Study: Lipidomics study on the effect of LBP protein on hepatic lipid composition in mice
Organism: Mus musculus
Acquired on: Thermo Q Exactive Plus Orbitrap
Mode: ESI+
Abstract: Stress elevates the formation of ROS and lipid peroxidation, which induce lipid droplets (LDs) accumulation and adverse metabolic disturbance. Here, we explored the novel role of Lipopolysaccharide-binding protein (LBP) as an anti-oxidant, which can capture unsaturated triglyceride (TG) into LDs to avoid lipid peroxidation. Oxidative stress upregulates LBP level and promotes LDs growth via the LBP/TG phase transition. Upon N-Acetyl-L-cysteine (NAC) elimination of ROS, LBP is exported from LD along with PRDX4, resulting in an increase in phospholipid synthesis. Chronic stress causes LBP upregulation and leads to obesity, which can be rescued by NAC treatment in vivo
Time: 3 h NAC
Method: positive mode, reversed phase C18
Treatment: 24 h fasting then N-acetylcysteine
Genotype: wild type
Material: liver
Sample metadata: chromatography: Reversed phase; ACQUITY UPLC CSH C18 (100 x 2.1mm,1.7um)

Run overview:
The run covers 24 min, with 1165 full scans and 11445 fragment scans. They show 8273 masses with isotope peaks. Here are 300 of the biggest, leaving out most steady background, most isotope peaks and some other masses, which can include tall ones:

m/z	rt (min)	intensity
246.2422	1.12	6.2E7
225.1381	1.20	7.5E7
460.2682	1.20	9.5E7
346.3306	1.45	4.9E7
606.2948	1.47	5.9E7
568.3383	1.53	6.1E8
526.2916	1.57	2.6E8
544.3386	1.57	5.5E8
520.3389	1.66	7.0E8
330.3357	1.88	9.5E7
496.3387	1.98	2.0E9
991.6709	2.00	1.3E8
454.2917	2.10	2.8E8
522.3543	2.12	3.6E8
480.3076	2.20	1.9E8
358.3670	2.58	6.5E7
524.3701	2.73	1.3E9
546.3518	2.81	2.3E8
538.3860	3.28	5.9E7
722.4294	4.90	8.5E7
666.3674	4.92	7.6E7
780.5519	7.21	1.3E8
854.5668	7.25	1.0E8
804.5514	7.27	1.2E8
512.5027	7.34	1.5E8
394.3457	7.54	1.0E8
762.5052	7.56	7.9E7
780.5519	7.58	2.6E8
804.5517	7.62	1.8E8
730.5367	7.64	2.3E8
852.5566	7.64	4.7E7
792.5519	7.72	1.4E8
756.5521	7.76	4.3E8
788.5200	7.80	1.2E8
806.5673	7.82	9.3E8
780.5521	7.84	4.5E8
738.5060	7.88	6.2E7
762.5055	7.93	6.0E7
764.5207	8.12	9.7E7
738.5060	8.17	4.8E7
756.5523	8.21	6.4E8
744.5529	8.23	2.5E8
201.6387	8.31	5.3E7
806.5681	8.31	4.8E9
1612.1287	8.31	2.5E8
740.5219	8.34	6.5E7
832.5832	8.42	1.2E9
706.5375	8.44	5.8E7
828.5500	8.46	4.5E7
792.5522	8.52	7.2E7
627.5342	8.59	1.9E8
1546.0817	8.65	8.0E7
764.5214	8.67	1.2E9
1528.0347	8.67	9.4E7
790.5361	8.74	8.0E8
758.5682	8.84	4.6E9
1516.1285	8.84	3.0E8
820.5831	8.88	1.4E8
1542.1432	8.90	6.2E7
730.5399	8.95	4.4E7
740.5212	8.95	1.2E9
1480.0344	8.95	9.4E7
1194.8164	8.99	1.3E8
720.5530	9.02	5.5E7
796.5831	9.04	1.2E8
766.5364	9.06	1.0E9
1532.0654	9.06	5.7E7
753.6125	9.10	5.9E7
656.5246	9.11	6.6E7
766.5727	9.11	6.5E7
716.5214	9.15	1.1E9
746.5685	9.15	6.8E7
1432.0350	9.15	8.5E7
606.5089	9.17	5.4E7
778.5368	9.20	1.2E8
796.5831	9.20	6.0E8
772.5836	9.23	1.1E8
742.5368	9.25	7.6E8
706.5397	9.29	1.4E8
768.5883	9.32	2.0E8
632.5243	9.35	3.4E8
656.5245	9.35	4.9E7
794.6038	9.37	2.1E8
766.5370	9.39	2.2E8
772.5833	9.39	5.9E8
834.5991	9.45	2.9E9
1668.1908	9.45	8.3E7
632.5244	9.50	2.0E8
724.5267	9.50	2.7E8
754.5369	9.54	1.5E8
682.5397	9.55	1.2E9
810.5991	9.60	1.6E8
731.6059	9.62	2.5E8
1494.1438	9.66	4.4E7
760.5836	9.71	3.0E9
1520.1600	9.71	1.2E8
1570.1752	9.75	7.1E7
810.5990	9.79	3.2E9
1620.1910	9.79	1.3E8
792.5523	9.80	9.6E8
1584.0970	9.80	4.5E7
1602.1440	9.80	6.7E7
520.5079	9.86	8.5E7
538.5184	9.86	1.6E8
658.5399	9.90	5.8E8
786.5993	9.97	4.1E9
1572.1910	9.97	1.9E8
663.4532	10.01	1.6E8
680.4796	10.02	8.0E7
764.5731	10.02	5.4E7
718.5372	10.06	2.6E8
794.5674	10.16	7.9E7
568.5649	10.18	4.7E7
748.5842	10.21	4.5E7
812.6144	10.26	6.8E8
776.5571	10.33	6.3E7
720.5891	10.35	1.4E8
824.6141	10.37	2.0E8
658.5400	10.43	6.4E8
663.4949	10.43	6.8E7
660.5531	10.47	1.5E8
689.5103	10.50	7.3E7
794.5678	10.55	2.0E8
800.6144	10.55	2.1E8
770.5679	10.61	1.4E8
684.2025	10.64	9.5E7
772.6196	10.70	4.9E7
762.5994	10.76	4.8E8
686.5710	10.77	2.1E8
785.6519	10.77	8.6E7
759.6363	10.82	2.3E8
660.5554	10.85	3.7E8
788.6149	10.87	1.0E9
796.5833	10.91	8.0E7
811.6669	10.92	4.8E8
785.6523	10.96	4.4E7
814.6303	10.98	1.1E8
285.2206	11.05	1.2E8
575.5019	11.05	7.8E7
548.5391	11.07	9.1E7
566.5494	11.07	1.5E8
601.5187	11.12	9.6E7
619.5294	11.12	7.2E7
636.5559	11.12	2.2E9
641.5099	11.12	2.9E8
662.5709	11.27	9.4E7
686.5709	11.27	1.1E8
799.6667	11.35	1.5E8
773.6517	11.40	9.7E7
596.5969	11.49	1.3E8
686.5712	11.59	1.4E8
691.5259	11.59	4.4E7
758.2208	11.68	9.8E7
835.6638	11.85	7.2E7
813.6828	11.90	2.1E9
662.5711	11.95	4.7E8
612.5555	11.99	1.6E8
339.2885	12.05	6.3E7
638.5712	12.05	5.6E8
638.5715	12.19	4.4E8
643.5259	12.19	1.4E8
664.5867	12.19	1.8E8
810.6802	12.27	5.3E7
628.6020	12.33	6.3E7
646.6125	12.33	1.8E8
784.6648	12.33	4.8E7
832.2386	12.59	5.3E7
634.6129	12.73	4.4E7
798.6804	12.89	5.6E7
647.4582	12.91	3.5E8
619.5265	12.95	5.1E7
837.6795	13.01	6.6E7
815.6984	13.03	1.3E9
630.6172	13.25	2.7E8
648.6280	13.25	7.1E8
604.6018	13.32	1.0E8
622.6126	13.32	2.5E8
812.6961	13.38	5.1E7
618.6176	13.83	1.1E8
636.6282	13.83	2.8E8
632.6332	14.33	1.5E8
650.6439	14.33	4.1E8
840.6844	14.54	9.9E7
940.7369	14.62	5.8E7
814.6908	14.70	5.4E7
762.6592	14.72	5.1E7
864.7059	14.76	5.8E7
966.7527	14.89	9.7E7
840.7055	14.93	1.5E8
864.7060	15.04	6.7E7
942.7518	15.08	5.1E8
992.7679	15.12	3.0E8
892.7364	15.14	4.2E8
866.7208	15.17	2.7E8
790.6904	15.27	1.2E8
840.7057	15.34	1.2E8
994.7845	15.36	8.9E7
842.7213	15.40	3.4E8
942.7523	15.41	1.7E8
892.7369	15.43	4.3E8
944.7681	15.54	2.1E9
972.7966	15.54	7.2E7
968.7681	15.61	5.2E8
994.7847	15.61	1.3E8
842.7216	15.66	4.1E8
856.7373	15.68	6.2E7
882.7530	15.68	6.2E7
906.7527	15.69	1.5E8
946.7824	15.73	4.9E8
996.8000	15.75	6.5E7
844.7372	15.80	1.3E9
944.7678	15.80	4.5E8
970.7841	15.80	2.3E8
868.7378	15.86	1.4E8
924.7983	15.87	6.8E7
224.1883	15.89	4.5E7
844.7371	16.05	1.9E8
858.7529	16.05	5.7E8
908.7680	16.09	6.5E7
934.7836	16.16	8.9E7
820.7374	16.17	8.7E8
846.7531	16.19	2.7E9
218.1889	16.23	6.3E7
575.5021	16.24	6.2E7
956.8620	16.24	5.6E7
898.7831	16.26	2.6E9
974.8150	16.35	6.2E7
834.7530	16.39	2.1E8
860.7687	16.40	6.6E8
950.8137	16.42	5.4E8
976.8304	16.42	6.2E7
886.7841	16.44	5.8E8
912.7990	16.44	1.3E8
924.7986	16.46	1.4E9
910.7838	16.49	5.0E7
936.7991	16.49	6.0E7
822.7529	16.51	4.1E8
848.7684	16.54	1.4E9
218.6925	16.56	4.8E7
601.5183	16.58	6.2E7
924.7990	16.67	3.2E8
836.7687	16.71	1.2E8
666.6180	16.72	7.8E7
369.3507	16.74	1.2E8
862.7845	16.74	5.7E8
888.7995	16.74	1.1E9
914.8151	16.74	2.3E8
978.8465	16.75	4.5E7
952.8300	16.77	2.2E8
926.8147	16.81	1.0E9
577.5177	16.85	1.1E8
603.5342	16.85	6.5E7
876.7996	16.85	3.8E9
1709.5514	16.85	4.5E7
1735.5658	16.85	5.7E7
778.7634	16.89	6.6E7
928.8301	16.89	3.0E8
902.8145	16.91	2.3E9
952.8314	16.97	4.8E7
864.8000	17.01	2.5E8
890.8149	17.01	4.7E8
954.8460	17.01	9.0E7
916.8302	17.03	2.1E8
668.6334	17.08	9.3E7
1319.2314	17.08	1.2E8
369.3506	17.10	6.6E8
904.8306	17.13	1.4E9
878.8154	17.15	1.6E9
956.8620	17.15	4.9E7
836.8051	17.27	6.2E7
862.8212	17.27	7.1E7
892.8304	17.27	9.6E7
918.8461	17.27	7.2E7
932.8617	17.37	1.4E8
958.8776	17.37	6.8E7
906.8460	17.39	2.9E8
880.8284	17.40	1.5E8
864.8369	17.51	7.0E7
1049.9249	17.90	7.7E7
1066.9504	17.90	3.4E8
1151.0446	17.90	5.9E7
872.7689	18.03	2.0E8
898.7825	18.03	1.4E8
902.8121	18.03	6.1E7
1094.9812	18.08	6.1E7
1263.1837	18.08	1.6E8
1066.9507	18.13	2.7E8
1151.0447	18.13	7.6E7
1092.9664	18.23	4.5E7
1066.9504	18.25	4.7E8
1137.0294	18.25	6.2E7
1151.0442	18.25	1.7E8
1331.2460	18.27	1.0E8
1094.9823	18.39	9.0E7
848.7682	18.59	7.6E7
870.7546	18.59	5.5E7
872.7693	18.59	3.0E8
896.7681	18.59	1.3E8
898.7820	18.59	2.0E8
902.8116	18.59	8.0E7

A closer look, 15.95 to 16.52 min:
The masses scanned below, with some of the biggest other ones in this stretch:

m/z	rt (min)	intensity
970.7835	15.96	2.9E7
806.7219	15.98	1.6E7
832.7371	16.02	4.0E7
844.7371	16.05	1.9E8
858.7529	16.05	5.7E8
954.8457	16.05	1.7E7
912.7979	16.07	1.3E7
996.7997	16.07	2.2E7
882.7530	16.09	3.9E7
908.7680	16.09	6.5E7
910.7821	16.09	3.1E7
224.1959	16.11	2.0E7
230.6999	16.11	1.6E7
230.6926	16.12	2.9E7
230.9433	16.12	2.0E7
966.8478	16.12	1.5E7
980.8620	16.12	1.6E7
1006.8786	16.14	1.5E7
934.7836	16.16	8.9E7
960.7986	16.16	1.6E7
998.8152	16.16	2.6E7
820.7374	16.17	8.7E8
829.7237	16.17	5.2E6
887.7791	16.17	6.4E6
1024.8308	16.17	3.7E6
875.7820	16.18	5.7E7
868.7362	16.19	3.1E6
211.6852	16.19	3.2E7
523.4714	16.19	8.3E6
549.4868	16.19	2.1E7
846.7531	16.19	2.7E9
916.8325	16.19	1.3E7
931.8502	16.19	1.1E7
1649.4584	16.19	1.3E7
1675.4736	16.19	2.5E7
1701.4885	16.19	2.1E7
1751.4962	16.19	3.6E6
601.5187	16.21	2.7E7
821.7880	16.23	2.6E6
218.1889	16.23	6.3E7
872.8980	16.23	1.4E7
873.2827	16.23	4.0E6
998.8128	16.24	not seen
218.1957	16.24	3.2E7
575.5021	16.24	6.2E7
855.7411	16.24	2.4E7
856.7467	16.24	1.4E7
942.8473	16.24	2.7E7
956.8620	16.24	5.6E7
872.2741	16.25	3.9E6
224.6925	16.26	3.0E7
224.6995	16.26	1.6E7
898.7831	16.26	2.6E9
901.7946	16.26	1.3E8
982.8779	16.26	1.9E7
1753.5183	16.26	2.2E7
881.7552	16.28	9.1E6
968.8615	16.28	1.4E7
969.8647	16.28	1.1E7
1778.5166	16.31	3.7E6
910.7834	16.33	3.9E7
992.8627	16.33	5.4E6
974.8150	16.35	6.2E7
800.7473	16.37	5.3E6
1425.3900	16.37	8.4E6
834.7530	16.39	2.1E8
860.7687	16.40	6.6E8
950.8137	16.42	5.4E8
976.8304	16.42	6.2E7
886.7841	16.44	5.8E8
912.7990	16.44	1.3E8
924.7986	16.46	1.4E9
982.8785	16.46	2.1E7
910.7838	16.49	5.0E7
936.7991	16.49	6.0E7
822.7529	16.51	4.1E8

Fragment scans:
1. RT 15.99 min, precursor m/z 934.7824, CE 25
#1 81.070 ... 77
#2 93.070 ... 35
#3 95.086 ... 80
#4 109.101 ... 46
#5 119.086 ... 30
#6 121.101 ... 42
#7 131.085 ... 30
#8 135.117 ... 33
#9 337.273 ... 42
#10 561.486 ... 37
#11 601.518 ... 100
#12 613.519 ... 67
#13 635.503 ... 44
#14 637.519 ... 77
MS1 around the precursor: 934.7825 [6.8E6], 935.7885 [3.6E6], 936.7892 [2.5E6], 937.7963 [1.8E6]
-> triacylglycerol; TG 57:8; C60H100O6; [M+NH4]+. Sum composition; the individual chains are not resolved.

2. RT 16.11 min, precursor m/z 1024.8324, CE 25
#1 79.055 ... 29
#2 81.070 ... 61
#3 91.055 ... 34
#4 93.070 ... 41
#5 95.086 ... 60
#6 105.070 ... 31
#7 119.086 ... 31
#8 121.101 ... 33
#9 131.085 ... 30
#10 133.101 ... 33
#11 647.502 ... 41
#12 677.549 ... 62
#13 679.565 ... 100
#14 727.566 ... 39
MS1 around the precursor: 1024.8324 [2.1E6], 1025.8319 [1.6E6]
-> Ion formula probably C67H110NO6+.

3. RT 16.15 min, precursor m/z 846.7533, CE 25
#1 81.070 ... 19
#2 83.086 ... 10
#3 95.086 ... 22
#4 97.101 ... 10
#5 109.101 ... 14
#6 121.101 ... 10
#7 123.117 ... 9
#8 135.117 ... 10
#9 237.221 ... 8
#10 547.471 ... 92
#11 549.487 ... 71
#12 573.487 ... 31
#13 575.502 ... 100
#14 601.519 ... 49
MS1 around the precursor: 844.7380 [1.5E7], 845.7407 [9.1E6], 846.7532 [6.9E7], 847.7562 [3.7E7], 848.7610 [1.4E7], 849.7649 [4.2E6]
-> Lipid: TG 50:3 (C53H96O6, [M+NH4]+).

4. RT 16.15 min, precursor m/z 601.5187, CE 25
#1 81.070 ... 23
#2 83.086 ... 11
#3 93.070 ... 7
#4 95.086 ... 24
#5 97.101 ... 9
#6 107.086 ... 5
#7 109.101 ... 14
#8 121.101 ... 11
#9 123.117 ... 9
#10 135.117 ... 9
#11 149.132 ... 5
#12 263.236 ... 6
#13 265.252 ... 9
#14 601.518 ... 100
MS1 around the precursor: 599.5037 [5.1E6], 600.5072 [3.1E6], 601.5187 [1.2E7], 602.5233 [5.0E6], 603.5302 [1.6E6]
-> The ion is C39H69O4+. Class: Glycerolipids.

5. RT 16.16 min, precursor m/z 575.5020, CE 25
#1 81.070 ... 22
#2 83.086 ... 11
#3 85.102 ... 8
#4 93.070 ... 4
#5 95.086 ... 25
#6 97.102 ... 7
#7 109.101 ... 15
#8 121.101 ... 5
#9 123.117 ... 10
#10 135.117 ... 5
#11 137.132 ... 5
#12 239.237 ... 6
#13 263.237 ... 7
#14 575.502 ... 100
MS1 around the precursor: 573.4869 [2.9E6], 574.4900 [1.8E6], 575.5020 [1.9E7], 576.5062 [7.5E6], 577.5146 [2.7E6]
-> The ion is C37H67O4+. Class: Glycerolipids.

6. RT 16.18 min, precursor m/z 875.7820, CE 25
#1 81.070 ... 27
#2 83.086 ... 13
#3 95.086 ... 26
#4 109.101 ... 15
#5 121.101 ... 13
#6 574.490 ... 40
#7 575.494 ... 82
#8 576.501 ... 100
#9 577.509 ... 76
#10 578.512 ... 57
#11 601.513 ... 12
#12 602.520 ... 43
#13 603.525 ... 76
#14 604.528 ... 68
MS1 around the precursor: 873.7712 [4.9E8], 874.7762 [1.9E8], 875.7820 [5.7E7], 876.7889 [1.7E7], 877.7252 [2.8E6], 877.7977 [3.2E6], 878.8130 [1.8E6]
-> The ion is C54H103N2O6+. This ion alone may not settle the call.

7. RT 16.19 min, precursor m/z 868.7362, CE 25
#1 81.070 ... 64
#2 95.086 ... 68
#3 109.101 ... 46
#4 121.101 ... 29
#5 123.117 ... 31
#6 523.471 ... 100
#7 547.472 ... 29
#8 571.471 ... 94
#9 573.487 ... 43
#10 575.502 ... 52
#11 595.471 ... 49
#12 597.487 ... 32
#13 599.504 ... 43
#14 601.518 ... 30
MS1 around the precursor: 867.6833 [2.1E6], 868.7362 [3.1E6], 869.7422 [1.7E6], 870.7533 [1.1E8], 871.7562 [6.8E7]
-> Ion formula probably C55H98NO6+.

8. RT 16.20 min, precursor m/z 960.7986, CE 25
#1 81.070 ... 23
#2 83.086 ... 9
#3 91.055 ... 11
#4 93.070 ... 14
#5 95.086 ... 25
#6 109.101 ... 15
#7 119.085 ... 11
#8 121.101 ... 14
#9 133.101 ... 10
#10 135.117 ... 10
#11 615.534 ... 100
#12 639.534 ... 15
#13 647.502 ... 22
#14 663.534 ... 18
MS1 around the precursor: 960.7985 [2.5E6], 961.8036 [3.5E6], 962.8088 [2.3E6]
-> Lipid: TG 59:9 (C62H102O6, [M+NH4]+).

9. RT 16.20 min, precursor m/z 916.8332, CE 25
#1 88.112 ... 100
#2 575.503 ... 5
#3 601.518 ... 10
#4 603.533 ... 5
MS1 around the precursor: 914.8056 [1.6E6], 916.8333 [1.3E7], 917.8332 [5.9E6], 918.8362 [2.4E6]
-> The ion is C58H110NO6+. Class: Glycerolipids.

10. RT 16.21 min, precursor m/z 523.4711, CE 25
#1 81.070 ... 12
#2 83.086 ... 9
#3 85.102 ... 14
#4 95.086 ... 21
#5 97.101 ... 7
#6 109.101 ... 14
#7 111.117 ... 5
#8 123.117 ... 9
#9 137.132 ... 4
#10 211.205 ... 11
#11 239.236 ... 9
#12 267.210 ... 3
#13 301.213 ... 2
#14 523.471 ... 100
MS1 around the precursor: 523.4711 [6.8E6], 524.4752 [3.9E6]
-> Fragments: 109.101 C8H13+, 95.086 C7H11+, 85.102 C6H13+, 81.070 C6H9+. Formula only (level 4): ion C33H63O4+; adduct uncertain.

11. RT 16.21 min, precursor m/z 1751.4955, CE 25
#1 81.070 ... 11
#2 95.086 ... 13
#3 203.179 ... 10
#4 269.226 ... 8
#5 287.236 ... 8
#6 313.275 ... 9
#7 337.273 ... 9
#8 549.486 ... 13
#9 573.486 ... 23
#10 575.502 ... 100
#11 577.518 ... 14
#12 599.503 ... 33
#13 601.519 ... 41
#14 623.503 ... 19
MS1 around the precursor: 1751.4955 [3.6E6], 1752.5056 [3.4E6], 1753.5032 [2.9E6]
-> The ion is C112H200NO12+. This ion alone may not settle the call. Much of the strong signal is not assigned to this ion.

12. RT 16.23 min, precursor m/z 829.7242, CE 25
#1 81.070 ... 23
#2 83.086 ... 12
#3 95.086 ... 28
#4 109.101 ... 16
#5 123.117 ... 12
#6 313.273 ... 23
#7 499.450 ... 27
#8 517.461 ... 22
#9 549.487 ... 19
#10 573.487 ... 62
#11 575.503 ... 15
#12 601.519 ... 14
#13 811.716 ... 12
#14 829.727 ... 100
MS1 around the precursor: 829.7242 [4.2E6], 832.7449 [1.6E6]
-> Elutes with scan 3, and the two masses fit one molecule, C53H96O6, as [M+NH4]+ there and [M+H]+ here. The ion is then C53H97O6+.

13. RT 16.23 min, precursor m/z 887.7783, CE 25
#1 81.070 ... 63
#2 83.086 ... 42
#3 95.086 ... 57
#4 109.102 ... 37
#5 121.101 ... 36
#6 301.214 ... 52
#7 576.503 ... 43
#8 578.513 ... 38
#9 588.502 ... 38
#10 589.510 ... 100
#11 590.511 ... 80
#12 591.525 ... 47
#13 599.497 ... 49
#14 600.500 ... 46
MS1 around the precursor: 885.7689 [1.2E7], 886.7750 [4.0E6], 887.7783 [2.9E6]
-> The ion is C55H103N2O6+. This ion alone may not settle the call.

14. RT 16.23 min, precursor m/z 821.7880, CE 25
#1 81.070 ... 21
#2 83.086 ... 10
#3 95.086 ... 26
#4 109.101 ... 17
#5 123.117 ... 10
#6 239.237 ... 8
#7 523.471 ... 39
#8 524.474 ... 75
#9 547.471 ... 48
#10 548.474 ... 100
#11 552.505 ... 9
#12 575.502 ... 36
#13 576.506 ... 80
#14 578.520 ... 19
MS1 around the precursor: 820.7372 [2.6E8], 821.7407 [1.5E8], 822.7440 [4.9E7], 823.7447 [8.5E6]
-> Fragments with one fitting formula: 123.117 C9H15+, 109.101 C8H13+, 95.086 C7H11+, 83.086 C6H11+, 81.070 C6H9+. The spectrum may be mixed.

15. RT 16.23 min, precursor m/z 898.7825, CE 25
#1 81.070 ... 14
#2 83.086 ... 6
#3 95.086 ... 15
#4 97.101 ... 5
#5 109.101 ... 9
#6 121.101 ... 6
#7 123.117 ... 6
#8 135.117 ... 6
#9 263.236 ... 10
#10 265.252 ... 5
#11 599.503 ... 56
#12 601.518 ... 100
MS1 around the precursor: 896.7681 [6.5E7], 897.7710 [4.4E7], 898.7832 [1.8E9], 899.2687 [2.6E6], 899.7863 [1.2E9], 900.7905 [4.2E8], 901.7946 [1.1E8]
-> Assigned product ions: 601.518 C39H69O4+, 599.503 C39H67O4+, 95.086 C7H11+, 81.070 C6H9+. Lipid: TG 54:5 (C57H100O6, [M+NH4]+).

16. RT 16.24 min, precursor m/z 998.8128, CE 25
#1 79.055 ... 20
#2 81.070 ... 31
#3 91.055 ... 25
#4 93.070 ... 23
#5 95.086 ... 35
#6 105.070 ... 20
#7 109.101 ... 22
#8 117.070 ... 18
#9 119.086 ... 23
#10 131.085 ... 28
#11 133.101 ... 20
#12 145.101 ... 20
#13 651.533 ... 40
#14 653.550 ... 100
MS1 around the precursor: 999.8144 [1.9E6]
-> Lipid: TG 62:11 (C65H104O6, [M+NH4]+).

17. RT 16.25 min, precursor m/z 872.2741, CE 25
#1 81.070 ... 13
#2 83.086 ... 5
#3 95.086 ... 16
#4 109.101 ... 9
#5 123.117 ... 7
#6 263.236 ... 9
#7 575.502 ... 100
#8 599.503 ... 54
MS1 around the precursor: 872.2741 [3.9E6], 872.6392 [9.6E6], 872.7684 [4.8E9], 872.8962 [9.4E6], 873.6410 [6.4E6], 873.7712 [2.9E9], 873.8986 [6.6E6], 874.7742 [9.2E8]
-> Fragments with one fitting formula: 123.117 C9H15+, 109.101 C8H13+, 95.086 C7H11+, 83.086 C6H11+, 81.070 C6H9+. The spectrum may be mixed.

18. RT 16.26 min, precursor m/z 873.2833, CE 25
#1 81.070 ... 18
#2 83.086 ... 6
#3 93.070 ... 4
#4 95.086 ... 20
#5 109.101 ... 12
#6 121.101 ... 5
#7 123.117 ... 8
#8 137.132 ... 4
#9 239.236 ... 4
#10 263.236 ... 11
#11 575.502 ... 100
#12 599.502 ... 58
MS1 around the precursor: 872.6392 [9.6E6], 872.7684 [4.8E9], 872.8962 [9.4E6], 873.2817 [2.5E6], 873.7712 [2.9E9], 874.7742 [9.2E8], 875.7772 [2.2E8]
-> Fragments with one fitting formula: 123.117 C9H15+, 109.101 C8H13+, 95.086 C7H11+, 83.086 C6H11+, 81.070 C6H9+. The spectrum may be mixed.

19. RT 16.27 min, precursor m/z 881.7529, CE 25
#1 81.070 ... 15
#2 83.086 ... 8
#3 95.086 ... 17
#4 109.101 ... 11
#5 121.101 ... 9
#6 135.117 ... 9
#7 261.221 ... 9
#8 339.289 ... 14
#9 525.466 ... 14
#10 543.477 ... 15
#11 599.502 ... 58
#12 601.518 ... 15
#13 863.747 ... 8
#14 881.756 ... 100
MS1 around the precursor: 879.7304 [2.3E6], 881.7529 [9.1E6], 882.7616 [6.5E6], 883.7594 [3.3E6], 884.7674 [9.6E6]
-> Elutes with scan 15, and together they fit one molecule, C57H100O6, as [M+NH4]+ there and [M+H]+ here. The ion is then C57H101O6+.

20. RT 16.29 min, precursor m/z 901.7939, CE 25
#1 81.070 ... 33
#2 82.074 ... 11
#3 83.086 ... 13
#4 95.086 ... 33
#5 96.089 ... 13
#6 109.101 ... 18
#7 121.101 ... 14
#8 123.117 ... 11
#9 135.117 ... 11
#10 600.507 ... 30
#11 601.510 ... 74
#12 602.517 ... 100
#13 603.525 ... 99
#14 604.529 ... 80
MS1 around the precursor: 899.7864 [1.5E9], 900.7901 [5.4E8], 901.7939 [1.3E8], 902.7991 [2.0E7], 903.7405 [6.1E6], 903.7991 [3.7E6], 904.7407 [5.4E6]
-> The ion is C56H105N2O6+. This ion alone may not settle the call.

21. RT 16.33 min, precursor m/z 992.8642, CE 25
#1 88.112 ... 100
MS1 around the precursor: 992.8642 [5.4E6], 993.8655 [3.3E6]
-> Ion formula probably C64H114NO6+.

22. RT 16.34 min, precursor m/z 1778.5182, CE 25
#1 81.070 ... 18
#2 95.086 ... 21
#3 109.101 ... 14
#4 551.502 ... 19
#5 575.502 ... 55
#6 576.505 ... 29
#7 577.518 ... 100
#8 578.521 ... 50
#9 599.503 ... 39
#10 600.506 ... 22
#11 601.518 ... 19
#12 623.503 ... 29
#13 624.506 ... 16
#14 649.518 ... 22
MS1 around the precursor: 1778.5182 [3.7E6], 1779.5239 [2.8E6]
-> Ion formula probably C118H201O10+. This ion alone may not settle the call. Much of the strong signal is not assigned to this ion.

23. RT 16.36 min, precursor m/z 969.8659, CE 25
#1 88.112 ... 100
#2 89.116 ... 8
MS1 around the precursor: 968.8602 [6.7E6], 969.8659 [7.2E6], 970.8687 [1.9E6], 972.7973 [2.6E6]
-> Ion formula probably C62H114NO6+. What was isolated is the M+1 isotope of that ion.

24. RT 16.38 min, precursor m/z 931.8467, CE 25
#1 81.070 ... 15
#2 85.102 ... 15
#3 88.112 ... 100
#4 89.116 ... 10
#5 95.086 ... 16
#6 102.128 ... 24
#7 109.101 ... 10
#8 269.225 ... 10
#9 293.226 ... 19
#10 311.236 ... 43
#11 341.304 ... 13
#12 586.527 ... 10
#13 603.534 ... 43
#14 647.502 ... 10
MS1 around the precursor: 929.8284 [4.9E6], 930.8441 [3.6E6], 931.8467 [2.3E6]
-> Ion formula probably C58H111N2O6+. This ion alone may not settle the call.

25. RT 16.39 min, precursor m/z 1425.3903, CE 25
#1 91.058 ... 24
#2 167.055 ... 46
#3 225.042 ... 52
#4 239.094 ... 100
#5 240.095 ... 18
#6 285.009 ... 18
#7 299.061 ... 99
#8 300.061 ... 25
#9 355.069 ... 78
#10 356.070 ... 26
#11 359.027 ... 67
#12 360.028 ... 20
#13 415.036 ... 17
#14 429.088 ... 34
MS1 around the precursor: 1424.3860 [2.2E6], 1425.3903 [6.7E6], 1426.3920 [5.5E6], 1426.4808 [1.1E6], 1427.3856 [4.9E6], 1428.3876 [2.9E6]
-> Reads as siloxane background ion.

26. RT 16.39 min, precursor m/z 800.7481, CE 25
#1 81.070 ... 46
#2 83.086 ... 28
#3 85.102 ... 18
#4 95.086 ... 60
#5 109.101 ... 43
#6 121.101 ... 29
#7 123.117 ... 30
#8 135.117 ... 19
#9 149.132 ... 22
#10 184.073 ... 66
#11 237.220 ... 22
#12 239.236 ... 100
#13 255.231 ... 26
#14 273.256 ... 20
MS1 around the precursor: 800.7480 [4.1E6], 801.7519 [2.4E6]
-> Fragments with one fitting formula: 123.117 C9H15+, 121.101 C9H13+, 109.101 C8H13+, 95.086 C7H11+, 81.070 C6H9+.

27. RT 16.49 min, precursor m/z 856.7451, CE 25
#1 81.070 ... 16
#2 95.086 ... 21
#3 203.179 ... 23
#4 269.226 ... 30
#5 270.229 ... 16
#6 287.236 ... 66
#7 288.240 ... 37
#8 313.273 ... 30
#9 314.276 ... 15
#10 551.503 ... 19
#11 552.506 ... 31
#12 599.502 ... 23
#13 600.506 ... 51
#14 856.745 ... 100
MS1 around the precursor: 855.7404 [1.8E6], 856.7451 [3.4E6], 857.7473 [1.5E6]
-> The ion is C55H99O6+. What was isolated is the M+1 isotope of that ion.

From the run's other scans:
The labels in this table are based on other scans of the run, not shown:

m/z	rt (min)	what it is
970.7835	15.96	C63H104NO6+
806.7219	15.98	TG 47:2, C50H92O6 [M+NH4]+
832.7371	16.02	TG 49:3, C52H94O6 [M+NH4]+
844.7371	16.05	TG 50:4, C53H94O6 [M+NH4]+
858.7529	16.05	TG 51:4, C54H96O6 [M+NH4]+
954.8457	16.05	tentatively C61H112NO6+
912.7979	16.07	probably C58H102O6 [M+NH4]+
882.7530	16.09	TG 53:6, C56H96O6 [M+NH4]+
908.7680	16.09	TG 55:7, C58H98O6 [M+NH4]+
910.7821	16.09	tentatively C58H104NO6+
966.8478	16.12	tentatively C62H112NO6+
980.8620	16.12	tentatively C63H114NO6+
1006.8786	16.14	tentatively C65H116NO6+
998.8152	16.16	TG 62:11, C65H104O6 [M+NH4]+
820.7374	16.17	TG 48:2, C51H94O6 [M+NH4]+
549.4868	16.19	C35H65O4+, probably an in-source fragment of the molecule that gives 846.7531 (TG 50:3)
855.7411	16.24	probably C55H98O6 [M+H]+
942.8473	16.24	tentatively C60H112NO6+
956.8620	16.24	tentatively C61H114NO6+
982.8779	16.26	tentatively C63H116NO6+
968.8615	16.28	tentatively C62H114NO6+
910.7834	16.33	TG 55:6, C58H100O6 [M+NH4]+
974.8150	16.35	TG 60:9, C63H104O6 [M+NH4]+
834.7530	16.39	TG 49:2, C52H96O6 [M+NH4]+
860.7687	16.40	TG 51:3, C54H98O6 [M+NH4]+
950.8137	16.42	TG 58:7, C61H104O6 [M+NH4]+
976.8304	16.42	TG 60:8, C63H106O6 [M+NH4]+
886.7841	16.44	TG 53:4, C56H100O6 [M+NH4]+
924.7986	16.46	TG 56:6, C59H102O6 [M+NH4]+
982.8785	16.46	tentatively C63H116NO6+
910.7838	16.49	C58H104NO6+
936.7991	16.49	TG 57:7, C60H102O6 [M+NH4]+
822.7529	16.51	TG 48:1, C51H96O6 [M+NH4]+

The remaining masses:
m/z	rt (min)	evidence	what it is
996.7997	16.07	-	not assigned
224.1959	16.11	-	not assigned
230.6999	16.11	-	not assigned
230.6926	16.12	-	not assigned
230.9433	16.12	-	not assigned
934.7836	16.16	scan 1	TG 57:8, C60H100O6 [M+NH4]+
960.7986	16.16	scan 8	TG 59:9, C62H102O6 [M+NH4]+
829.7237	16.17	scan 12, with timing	probably [M+H]+ of the molecule that gives 846.7531 (TG 50:3)
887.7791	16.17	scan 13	probably C55H103N2O6+
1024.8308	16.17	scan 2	tentatively C67H110NO6+
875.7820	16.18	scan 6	probably C54H103N2O6+
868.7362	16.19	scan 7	tentatively C55H98NO6+
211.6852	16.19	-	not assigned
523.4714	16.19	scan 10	C33H63O4+
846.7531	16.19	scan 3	TG 50:3, C53H96O6 [M+NH4]+
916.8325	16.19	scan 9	C58H110NO6+
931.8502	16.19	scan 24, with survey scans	probably an isotope peak of 930.8459, and not the ion that its scan alone suggests
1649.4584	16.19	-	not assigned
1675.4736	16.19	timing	probably [2M+NH4]+ of the molecule that gives 846.7531 (TG 50:3)
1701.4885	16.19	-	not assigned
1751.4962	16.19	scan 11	probably C112H200NO12+ (the spectrum may be mixed)
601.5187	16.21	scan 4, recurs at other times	C39H69O4+ (perhaps background, or a peak's tail)
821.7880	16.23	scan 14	not assigned
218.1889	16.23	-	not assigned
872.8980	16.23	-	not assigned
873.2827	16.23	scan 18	not assigned
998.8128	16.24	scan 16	TG 62:11, C65H104O6 [M+NH4]+ (not in the survey scan, so doubtful)
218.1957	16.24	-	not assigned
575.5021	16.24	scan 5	C37H67O4+
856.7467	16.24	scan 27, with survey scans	probably an isotope peak of 855.7411
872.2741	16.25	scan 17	not assigned
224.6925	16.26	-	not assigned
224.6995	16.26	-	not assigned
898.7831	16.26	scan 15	TG 54:5, C57H100O6 [M+NH4]+
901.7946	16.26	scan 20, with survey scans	probably an isotope peak of 898.7831, and not the ion that its scan alone suggests
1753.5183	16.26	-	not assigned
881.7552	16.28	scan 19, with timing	probably [M+H]+ of the molecule that gives 898.7831 (TG 54:5)
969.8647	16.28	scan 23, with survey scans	probably an isotope peak of 968.8615
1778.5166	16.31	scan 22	tentatively C118H201O10+ (the spectrum may be mixed)
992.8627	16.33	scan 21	tentatively C64H114NO6+
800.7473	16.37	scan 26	not assigned
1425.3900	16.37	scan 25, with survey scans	probably an isotope peak of 1424.3855
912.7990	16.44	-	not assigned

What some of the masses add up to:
- At 16.19 min, 4 masses probably come from one molecule, TG 50:3 (C53H96O6): 846.7531 [M+NH4]+, 829.7237 [M+H]+, 1675.4736 [2M+NH4]+ and 549.4868 fragment.
- At 16.26 min, 2 masses probably come from one molecule, TG 54:5 (C57H100O6): 898.7831 [M+NH4]+ and 881.7552 [M+H]+.